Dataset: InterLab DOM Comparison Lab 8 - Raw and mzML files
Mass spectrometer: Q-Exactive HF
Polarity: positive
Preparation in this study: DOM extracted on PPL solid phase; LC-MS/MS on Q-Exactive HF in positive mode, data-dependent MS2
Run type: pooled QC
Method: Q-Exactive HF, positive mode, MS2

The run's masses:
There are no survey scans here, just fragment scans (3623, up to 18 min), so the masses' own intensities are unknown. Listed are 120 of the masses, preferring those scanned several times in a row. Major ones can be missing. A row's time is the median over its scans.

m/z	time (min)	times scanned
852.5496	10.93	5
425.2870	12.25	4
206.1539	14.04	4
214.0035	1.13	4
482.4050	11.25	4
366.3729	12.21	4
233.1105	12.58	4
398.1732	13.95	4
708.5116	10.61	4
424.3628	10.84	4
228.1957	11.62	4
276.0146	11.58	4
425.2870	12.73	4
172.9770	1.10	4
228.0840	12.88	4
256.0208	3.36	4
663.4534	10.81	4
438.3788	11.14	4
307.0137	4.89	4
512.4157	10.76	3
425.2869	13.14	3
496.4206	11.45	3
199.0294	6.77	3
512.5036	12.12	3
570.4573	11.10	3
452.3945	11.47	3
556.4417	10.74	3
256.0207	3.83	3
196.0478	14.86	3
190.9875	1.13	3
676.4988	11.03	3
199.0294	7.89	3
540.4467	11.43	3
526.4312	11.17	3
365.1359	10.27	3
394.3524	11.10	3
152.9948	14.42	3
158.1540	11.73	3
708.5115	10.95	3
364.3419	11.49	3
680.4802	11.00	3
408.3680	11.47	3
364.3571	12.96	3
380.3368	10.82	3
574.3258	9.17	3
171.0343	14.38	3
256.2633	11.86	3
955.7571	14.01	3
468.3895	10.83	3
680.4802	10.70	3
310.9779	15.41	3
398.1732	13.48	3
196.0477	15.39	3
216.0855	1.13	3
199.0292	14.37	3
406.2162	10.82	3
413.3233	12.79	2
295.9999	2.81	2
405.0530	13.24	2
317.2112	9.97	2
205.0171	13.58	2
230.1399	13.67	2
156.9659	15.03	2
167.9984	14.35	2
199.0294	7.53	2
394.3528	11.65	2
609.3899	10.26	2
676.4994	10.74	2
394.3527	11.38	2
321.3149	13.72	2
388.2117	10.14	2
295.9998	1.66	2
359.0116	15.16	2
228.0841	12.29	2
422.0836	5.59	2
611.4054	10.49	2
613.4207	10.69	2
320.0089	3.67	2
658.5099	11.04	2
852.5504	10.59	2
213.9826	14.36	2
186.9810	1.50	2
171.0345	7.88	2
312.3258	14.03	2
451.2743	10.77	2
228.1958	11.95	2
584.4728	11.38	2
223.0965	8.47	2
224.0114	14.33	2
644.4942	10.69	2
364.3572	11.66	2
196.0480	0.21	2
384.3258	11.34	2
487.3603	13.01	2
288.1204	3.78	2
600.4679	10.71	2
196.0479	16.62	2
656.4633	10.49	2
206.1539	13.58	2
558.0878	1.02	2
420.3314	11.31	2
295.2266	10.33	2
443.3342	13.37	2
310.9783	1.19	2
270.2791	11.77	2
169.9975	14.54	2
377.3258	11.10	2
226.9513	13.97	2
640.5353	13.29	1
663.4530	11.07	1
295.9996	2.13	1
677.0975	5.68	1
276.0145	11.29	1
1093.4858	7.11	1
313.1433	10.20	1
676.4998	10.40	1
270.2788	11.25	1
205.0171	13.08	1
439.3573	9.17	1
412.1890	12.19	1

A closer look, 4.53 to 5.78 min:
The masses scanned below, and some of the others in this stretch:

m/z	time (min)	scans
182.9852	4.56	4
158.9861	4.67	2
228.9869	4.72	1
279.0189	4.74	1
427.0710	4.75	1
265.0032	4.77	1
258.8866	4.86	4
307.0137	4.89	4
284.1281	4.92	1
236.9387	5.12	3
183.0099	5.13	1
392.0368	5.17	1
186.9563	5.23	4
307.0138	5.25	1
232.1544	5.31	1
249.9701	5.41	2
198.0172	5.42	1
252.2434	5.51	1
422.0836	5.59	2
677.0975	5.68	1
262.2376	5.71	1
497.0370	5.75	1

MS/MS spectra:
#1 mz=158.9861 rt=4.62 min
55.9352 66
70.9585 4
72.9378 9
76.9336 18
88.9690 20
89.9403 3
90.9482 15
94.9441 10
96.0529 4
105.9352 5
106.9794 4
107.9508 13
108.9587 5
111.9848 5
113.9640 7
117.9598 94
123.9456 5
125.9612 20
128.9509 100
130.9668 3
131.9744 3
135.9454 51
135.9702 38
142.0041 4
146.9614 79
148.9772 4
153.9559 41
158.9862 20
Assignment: Reads as inorganic or metal-containing ion.

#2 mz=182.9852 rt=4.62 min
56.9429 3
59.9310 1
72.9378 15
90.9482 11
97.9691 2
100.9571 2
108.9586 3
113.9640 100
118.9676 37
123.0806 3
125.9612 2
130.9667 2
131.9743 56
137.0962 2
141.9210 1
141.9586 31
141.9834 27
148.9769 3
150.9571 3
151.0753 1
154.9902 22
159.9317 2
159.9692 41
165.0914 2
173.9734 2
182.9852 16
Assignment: Reads as inorganic or metal-containing ion.

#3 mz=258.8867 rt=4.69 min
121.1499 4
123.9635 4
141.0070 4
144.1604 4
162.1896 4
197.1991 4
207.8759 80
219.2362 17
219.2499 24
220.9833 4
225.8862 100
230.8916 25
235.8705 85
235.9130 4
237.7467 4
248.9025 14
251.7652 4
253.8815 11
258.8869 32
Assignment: Reads as iron adduct ion (Fe2C4H5NO5+).

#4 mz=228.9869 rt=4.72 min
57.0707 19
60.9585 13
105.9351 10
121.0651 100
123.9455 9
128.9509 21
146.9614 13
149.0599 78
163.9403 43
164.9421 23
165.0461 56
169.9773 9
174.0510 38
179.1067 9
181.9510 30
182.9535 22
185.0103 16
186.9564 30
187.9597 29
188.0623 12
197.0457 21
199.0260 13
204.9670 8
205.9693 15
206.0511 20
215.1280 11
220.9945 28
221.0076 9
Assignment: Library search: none. No formula scored well.

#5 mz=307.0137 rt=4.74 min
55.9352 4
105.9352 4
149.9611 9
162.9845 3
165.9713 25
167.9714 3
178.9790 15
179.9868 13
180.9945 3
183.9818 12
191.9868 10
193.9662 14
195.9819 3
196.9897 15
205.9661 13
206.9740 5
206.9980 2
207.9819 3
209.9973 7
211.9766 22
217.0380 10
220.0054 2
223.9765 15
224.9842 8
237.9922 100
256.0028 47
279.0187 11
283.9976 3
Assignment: Reads as inorganic or metal-containing ion.

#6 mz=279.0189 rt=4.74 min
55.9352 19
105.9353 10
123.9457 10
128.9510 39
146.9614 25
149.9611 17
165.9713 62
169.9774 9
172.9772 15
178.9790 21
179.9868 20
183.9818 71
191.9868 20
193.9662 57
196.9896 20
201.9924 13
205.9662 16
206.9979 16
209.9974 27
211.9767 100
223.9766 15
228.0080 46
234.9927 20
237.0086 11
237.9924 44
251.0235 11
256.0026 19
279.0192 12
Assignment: Reads as inorganic or metal-containing ion.

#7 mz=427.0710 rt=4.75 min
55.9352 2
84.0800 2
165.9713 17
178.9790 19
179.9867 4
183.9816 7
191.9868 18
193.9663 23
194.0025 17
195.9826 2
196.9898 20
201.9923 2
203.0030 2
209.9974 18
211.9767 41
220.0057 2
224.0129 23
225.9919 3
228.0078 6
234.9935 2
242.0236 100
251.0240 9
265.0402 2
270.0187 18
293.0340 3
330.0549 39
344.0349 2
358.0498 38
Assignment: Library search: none. Formula candidates: C19H15N4O6S+, score 0.10.

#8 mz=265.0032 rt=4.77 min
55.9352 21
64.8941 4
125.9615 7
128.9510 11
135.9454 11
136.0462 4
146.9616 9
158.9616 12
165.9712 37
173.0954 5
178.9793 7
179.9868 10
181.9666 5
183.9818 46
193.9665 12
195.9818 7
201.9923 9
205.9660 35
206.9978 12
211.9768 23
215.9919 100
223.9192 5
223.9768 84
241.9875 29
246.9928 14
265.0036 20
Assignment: Reads as inorganic or metal-containing ion.

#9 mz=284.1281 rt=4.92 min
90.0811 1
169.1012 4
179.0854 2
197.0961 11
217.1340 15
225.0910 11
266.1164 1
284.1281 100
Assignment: The ion is C17H18NO3+.
Annotated peaks: m/z 169.1012 C13H13+ | m/z 179.0854 C14H11+ | m/z 197.0961 C14H13O+ | m/z 225.0910 C15H13O2+ | m/z 284.1281 C17H18NO3+ precursor

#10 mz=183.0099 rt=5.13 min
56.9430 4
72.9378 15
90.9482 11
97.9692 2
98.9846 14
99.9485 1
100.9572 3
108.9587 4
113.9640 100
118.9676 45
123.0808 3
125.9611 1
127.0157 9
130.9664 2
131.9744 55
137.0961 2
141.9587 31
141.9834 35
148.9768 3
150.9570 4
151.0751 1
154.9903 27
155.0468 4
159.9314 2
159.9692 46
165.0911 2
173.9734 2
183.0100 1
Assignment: Reads as inorganic or metal-containing ion.

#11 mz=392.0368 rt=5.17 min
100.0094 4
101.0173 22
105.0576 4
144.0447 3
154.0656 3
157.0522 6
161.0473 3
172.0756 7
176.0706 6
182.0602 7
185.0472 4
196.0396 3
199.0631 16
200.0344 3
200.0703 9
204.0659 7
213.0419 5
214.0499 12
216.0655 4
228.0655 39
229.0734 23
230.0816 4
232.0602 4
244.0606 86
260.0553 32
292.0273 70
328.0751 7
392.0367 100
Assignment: C16H14N3O5S2+; most likely C16H13N3O5S2 as [M+H]+. No structure assigned. Likely class: Benzene and substituted derivatives.
Annotated peaks: m/z 101.0173 C3H5N2S+ | m/z 172.0756 C11H10NO+ | m/z 176.0706 C10H10NO2+ | m/z 204.0659 C11H10NO3+ | m/z 216.0655 C12H10NO3+ | m/z 228.0655 C13H10NO3+ | m/z 229.0734 C13H11NO3+• | m/z 230.0816 C13H12NO3+ | m/z 232.0602 C12H10NO4+ | m/z 244.0606 C13H10NO4+ | m/z 260.0553 C13H10NO5+ | m/z 292.0273 C13H10NO5S+ | m/z 328.0751 C16H14N3O3S+ | m/z 392.0367 C16H14N3O5S2+ precursor

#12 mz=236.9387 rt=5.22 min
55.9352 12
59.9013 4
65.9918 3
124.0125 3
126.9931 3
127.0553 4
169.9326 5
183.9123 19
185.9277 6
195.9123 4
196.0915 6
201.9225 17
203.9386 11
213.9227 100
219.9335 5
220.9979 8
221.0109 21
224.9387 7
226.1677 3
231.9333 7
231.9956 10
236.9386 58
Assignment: Reads as inorganic or metal-containing ion.

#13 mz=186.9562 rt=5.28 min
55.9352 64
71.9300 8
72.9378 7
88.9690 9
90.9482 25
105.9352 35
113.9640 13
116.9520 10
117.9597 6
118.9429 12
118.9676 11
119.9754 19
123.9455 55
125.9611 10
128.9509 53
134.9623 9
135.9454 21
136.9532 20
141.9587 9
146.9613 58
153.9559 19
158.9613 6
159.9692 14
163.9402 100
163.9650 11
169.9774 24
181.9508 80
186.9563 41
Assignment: Reads as inorganic or metal-containing ion.

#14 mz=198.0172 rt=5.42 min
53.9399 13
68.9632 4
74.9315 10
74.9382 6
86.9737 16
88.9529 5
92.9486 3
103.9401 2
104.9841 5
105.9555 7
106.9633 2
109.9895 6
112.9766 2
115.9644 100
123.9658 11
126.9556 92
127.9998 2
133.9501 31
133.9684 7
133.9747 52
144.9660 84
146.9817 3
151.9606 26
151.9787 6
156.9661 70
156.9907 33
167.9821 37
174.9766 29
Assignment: Reads as inorganic or metal-containing ion.

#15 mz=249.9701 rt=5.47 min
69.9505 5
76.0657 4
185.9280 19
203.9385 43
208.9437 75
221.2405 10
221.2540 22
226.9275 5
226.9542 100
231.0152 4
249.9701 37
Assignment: Reads as inorganic or metal-containing ion.

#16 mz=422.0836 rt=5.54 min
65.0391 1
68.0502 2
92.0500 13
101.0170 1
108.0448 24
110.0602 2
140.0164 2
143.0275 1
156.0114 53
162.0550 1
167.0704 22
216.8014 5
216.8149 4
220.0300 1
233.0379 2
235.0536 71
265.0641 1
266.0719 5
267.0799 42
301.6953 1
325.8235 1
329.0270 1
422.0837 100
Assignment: C18H20N3O5S2+; most likely C18H19N3O5S2 as [M+H]+. No structure assigned. Likely class: Benzene and substituted derivatives.
Annotated peaks: m/z 92.0500 C6H6N+ | m/z 108.0448 C6H6NO+ | m/z 156.0114 C6H6NO2S+ | m/z 167.0704 C9H11O3+ | m/z 235.0536 C11H11N2O2S+ | m/z 267.0799 C12H15N2O3S+ | m/z 422.0837 C18H20N3O5S2+ precursor

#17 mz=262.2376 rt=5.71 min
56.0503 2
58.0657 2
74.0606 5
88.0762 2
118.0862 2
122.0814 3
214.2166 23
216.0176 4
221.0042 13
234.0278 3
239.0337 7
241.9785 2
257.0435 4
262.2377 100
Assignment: C14H32NO3+; most likely C14H31NO3 as [M+H]+. No structure assigned.

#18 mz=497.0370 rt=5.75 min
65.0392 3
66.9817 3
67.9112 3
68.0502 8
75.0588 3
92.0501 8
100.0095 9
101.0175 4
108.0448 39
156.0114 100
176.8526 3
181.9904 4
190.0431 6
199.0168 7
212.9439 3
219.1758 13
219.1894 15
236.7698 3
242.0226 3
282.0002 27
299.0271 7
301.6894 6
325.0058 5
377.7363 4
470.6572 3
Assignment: C17H17N6O6S3+; most likely C17H16N6O6S3 as [M+H]+. No structure assigned. Likely class: Benzene and substituted derivatives.
Annotated peaks: m/z 68.0502 C4H6N+ | m/z 92.0501 C6H6N+ | m/z 101.0175 C3H5N2S+ | m/z 108.0448 C6H6NO+ | m/z 156.0114 C6H6NO2S+ | m/z 181.9904 C7H4NO3S+ | m/z 190.0431 C9H8N3S+ | m/z 199.0168 C7H7N2O3S+ | m/z 299.0271 C10H11N4O3S2+

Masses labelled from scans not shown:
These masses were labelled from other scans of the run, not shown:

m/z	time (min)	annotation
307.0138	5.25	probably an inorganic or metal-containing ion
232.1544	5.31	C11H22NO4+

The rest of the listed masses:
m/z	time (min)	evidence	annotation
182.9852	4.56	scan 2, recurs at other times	probably an inorganic or metal-containing ion (perhaps background, or a peak's tail)
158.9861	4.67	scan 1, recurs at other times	probably an inorganic or metal-containing ion (perhaps background, or a peak's tail)
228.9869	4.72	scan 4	unknown
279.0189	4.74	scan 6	probably an inorganic or metal-containing ion
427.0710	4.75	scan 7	unknown
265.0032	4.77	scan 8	probably an inorganic or metal-containing ion
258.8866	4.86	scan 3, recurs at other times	probably an iron adduct ion (perhaps background, or a peak's tail)
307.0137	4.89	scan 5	probably an inorganic or metal-containing ion
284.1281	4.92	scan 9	C17H18NO3+
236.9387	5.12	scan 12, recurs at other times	probably an inorganic or metal-containing ion (perhaps background, or a peak's tail)
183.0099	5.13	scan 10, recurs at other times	probably an inorganic or metal-containing ion (perhaps background, or a peak's tail)
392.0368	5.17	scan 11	probably C16H13N3O5S2 [M+H]+
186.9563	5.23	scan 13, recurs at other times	probably an inorganic or metal-containing ion (perhaps background, or a peak's tail)
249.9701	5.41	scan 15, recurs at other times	probably an inorganic or metal-containing ion (perhaps background, or a peak's tail)
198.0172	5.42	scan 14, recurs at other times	probably an inorganic or metal-containing ion (perhaps background, or a peak's tail)
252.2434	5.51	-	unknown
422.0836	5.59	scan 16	probably C18H19N3O5S2 [M+H]+
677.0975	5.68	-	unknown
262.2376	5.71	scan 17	probably C14H31NO3 [M+H]+
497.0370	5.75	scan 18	probably C17H16N6O6S3 [M+H]+